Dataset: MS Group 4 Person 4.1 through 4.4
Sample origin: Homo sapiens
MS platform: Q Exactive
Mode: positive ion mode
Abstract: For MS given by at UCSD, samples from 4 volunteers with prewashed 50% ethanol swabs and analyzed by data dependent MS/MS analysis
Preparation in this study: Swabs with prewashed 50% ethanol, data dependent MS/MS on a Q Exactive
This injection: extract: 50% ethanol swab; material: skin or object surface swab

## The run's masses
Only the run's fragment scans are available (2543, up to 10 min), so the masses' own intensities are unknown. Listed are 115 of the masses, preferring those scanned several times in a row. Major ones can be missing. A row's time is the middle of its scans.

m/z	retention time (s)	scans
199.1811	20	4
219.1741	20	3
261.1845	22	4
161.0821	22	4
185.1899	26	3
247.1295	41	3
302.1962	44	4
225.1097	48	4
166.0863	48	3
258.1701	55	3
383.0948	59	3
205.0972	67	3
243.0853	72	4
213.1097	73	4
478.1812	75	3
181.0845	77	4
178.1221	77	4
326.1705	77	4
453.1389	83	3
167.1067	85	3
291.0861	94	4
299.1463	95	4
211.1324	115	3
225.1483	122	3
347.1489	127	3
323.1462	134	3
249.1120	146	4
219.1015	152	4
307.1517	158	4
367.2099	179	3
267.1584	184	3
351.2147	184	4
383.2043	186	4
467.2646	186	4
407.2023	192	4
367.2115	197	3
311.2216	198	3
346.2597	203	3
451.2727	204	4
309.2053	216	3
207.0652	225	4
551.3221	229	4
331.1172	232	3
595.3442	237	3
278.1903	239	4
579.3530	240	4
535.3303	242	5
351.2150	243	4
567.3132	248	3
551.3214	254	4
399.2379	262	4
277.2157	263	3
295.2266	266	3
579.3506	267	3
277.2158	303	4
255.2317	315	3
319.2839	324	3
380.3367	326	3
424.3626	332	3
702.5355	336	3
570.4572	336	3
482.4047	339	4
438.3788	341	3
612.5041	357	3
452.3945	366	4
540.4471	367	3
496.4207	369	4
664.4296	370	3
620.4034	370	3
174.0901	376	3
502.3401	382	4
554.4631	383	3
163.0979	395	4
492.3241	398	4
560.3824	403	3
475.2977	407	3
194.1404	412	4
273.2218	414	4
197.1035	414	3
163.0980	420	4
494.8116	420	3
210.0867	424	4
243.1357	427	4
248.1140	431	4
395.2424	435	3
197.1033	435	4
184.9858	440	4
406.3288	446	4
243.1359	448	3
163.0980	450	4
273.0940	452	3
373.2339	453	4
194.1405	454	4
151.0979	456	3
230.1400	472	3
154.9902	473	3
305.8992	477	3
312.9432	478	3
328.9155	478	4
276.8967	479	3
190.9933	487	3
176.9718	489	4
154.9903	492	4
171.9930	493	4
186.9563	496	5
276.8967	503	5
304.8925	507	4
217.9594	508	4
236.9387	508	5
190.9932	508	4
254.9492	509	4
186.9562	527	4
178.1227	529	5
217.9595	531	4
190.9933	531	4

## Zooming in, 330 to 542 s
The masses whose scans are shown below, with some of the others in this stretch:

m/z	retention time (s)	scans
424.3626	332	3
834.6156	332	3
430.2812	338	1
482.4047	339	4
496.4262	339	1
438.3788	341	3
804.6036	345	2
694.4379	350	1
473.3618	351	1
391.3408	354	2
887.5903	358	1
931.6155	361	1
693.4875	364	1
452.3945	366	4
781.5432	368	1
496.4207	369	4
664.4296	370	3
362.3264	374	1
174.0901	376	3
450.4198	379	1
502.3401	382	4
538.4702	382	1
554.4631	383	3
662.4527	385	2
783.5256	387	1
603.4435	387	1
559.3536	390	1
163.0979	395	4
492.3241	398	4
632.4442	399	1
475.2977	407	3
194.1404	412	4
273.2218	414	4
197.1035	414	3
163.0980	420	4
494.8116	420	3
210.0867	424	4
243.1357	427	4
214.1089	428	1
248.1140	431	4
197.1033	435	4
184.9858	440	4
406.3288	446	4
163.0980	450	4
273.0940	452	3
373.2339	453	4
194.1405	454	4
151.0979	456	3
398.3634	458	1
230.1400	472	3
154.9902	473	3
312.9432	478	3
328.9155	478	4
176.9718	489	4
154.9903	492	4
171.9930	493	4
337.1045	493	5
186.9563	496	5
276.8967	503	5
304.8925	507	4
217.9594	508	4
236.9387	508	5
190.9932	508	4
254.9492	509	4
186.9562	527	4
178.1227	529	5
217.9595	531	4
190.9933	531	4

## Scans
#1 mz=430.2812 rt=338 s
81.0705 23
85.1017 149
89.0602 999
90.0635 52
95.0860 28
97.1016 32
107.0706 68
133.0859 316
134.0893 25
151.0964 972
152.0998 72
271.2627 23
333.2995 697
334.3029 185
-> Likely 2-[2-(2-tridecoxyethoxy)ethoxy]ethyl hydrogen sulfate, CCCCCCCCCCCCCOCCOCCOCCOS(=O)(=O)O or a close isomer (C19H40O7S, [M+NH4]+). Confidence 0.72. Likely class: Organic sulfuric acids and derivatives.
Peak formulas, by exact mass: 85.1017: C6H13+ | 89.0602: C4H9O2+ | 107.0706: C4H11O3+ | 133.0859: C6H13O3+ | 151.0964: C6H15O4+ | 333.2995: C19H41O4+ (H3NO3S lost)

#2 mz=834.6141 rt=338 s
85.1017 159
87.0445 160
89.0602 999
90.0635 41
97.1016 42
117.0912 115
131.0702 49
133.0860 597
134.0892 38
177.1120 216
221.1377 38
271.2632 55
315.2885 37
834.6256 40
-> [M+NH4]+ of C41H84O15; a weak lead is CCCCCCCCCCCCCOCCOCCOCCOCCOCCOCCOCCOCCOCCOCCOCCOCCOCCOCCO or something close to it. Confidence 0.51. Likely class: Organooxygen compounds.
Peak formulas, by exact mass: 85.1017: C6H13+ | 87.0445: C4H7O2+ | 89.0602: C4H9O2+ | 97.1016: C7H13+ | 117.0912: C6H13O2+ | 131.0702: C6H11O3+ | 133.0860: C6H13O3+ | 177.1120: C8H17O4+ | 271.2632: C17H35O2+ | 834.6256: precursor
Structure candidates for C41H84O15 [M+NH4]+, most likely first: CCCCCCCCCCCCCOCCOCCOCCOCCOCCOCCOCCOCCOCCOCCOCCOCCOCCOCCO 0.37 | CC(C)CCCCCCCCCCOCCOCCOCCOCCOCCOCCOCCOCCOCCOCCOCCOCCOCCOCCO 0.05 | none of these 0.58

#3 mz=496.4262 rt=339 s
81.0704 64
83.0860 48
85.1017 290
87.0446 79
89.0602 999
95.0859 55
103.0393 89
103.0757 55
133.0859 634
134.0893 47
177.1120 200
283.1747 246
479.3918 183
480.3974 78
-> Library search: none. No formula scored well. Small ions: 133.0859 C6H13O3+, 103.0757 C5H11O2+, 103.0393 C4H7O3+, 95.0859 C7H11+, 89.0602 C4H9O2+, 87.0446 C4H7O2+, 85.1017 C6H13+, 81.0704 C6H9+. Often a marker: 133.0859 (polyethylene glycol unit), 89.0602 (polyethylene glycol unit); isomers are possible.

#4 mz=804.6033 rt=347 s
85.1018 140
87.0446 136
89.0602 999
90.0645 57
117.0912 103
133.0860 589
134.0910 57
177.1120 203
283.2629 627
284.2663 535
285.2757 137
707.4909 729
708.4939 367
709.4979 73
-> Best ion formula, uncertain: C40H86NO14+. Confidence 0.72.
Peak formulas, by exact mass: 85.1018: C6H13+ | 87.0446: C4H7O2+ | 89.0602: C4H9O2+ | 117.0912: C6H13O2+ | 133.0860: C6H13O3+ | 177.1120: C8H17O4+ | 283.2629: C18H35O2+

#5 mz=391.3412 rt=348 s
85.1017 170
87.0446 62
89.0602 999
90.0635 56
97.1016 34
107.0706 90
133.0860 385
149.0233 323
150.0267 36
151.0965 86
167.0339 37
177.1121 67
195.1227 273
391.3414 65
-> [M+H]+ of C22H46O5; a weak lead is 2-[2-[2-(2-tetradecoxyethoxy)ethoxy]ethoxy]ethanol, CCCCCCCCCCCCCCOCCOCCOCCOCCO or something close to it. Confidence 0.70. Likely class: Organooxygen compounds.
Peak formulas, by exact mass: 85.1017: C6H13+ | 87.0446: C4H7O2+ | 107.0706: C4H11O3+ | 151.0965: C6H15O4+ | 195.1227: C8H19O5+ (C14H28 lost) | 391.3414: precursor

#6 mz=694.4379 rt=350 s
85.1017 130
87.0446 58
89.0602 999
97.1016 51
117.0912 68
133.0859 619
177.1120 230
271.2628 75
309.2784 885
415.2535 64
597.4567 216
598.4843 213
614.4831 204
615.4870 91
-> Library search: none. No formula scored well. Mass differences fit SO3 to 614.4831. Small ions: 133.0859 C6H13O3+, 117.0912 C6H13O2+, 97.1016 C7H13+, 89.0602 C4H9O2+, 87.0446 C4H7O2+, 85.1017 C6H13+. Often a marker: 133.0859 (polyethylene glycol unit), 89.0602 (polyethylene glycol unit); isomers are possible.

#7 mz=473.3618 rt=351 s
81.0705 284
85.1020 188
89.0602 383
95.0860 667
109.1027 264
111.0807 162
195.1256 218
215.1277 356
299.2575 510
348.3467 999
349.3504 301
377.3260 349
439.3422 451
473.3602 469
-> Composition C30H49O4+; not identified further.

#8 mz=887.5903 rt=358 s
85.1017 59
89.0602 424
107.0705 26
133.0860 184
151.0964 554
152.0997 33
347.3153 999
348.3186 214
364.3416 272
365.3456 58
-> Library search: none. No formula scored well. Small ions: 133.0860 C6H13O3+, 89.0602 C4H9O2+, 85.1017 C6H13+. Often a marker: 133.0860 (polyethylene glycol unit), 89.0602 (polyethylene glycol unit); isomers are possible.

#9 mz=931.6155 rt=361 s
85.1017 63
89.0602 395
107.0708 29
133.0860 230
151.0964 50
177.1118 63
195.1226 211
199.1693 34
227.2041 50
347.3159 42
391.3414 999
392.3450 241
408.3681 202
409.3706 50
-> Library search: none. No formula scored well. Small ions: 133.0860 C6H13O3+, 89.0602 C4H9O2+, 85.1017 C6H13+. Often a marker: 133.0860 (polyethylene glycol unit), 89.0602 (polyethylene glycol unit); isomers are possible.

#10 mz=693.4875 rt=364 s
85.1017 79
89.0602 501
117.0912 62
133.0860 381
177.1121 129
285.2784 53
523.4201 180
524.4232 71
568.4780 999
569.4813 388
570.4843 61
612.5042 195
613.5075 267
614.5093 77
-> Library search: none. No formula scored well. Small ions: 133.0860 C6H13O3+, 117.0912 C6H13O2+, 89.0602 C4H9O2+, 85.1017 C6H13+. Often a marker: 133.0860 (polyethylene glycol unit), 89.0602 (polyethylene glycol unit); isomers are possible.

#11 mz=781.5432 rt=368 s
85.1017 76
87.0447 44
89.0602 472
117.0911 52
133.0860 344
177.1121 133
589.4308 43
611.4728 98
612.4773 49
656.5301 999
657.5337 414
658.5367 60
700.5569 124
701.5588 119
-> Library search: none. No formula scored well. Small ions: 133.0860 C6H13O3+, 117.0911 C6H13O2+, 89.0602 C4H9O2+, 85.1017 C6H13+. Often a marker: 133.0860 (polyethylene glycol unit), 89.0602 (polyethylene glycol unit); isomers are possible.

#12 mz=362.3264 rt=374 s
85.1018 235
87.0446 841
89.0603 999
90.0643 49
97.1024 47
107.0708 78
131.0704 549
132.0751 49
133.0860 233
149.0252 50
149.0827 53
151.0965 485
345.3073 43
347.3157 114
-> Likely formula C20H40O4 ([M+NH4]+, ion C20H44NO4+). Confidence 0.80.
Peak formulas, by exact mass: 85.1018: C6H13+ | 87.0446: C4H7O2+ | 107.0708: C4H11O3+ | 131.0704: C6H11O3+ | 151.0965: C6H15O4+
Structure candidates for C20H40O4 [M+NH4]+, most likely first: CCCCCCCCCCCCCCOCCOCCOC(C)=O (in silico) 0.12 | none of these 0.88

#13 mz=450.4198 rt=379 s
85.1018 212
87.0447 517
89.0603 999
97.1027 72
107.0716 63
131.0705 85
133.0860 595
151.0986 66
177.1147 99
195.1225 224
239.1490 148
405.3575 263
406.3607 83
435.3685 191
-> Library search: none. No formula scored well. Small ions: 133.0860 C6H13O3+, 131.0705 C6H11O3+, 89.0603 C4H9O2+, 87.0447 C4H7O2+, 85.1018 C6H13+. Often a marker: 133.0860 (polyethylene glycol unit), 89.0603 (polyethylene glycol unit); isomers are possible.

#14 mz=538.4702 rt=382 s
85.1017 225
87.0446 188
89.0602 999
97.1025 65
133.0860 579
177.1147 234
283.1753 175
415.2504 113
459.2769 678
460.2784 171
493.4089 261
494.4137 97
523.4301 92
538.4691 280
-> Best ion formula, uncertain: C29H64NO7+. The call may need more than this one scan. Confidence 0.55.
Peak formulas, by exact mass: 85.1017: C6H13+ | 87.0446: C4H7O2+ | 283.1753: C12H27O7+ | 493.4089: C27H57O7+ (C2H7N lost) | 538.4691: precursor

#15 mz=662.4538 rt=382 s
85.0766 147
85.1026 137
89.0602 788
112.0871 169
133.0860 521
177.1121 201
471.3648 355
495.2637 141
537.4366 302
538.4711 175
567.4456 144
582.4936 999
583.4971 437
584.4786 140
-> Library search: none. No formula scored well. Small ions: 133.0860 C6H13O3+, 112.0871 C5H10N3+, 89.0602 C4H9O2+, 85.0766 C4H9N2+. Often a marker: 133.0860 (polyethylene glycol unit), 89.0602 (polyethylene glycol unit); isomers are possible.

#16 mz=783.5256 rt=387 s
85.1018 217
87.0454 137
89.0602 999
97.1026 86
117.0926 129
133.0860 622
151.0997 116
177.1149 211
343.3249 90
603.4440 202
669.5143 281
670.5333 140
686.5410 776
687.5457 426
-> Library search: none. No formula scored well. Small ions: 133.0860 C6H13O3+, 89.0602 C4H9O2+, 85.1018 C6H13+. Often a marker: 133.0860 (polyethylene glycol unit), 89.0602 (polyethylene glycol unit); isomers are possible.

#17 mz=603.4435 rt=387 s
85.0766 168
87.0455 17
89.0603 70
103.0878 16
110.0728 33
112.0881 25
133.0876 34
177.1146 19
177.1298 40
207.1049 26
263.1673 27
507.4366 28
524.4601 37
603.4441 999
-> Composition C31H64NaO9+; not identified further. This ion alone may not settle the call.

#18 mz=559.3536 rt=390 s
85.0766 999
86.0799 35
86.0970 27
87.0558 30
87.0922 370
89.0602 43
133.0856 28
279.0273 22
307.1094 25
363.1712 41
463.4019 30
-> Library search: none. No formula scored well. Small ions: 87.0922 C4H11N2+, 85.0766 C4H9N2+.

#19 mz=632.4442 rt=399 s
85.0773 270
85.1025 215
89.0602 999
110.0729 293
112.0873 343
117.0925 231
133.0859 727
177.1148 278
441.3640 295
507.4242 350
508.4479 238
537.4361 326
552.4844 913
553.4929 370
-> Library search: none. No formula scored well. Small ions: 133.0859 C6H13O3+, 112.0873 C5H10N3+, 89.0602 C4H9O2+. Often a marker: 133.0859 (polyethylene glycol unit), 89.0602 (polyethylene glycol unit); isomers are possible.

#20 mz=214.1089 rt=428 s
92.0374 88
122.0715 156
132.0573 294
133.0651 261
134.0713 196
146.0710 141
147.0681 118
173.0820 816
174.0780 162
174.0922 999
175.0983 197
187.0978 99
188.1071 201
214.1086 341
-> Best ion formula, uncertain: C11H12N5+. The call may need more than this one scan.

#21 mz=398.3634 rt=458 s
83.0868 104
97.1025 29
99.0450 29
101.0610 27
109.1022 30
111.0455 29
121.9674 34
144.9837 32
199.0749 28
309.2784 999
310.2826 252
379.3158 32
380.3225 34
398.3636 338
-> Best ion formula, uncertain: C24H48NO3+. A better scan would help confirm this. Confidence 0.72.
Peak formulas, by exact mass: 309.2784: C20H37O2+ (C4H11NO lost) | 398.3636: precursor

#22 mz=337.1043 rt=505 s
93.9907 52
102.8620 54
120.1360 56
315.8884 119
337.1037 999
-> Best ion formula, uncertain: C18H18NaO5+.

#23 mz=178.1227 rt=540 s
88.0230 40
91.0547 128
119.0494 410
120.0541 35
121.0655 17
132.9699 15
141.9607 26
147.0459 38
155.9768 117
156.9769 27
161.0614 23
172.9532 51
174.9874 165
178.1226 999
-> Best ion formula, uncertain: C11H16NO+. Confidence 0.87.
Peak formulas, by exact mass: 91.0547: C7H7+ (C4H9NO lost) | 119.0494: C8H7O+ (C3H9N lost) | 121.0655: C8H9O+ (C3H7N lost) | 178.1226: precursor

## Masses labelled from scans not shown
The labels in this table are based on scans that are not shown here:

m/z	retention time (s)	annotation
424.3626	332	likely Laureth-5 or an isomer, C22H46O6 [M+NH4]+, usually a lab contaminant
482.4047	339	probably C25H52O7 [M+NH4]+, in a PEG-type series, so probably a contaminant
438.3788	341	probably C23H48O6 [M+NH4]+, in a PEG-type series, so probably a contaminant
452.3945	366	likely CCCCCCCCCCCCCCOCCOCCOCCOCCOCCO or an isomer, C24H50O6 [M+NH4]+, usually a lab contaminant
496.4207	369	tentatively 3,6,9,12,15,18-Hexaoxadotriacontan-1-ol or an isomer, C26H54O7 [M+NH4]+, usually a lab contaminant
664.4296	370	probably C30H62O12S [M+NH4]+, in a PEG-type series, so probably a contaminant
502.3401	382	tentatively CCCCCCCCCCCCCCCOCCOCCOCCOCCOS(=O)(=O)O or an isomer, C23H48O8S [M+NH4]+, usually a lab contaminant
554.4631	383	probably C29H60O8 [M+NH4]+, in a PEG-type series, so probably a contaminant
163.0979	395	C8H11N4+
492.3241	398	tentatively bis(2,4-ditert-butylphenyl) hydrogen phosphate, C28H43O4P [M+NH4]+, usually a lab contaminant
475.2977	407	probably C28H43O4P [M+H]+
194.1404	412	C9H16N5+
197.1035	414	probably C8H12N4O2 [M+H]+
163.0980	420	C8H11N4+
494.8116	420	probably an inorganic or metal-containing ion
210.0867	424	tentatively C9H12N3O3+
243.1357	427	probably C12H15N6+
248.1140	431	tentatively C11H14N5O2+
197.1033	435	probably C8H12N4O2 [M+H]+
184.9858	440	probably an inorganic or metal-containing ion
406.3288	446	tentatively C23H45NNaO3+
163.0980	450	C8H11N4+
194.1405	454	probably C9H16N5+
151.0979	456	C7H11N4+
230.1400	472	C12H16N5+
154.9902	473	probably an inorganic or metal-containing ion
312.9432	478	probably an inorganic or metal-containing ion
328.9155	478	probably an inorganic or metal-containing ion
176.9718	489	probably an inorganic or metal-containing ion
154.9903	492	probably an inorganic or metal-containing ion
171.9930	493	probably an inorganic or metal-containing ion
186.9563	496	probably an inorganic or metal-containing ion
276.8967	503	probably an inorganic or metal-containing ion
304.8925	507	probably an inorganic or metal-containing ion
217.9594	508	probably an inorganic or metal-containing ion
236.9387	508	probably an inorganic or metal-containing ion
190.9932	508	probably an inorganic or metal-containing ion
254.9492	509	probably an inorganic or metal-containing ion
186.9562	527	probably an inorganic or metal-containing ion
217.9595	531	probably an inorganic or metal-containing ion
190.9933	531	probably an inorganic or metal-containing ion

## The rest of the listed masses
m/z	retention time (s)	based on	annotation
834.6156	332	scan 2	tentatively CCCCCCCCCCCCCOCCOCCOCCOCCOCCOCCOCCOCCOCCOCCOCCOCCOCCOCCO or an isomer, C41H84O15 [M+NH4]+, usually a lab contaminant
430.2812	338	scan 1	likely 2-[2-(2-tridecoxyethoxy)ethoxy]ethyl hydrogen sulfate or an isomer, C19H40O7S [M+NH4]+, usually a lab contaminant
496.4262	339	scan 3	unassigned
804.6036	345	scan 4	tentatively C40H86NO14+, in a PEG-type series, so probably a contaminant
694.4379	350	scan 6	unassigned
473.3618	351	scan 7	probably C30H49O4+
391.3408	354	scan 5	tentatively 2-[2-[2-(2-tetradecoxyethoxy)ethoxy]ethoxy]ethanol or an isomer, C22H46O5 [M+H]+, usually a lab contaminant
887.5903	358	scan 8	unassigned
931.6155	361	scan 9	unassigned
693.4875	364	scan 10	unassigned
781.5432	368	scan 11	unassigned
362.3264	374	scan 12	probably C20H40O4 [M+NH4]+
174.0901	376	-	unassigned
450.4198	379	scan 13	unassigned
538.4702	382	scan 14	tentatively C29H64NO7+
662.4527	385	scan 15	unassigned
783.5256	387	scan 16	unassigned
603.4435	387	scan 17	probably C31H64NaO9+
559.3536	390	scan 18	unassigned
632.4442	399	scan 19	unassigned
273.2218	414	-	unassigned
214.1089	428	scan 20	tentatively C11H12N5+
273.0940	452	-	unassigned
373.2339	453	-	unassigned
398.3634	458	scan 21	tentatively C24H48NO3+
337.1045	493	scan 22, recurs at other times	tentatively C18H18NaO5+ (perhaps background, or a peak's tail)
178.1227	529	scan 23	tentatively C11H16NO+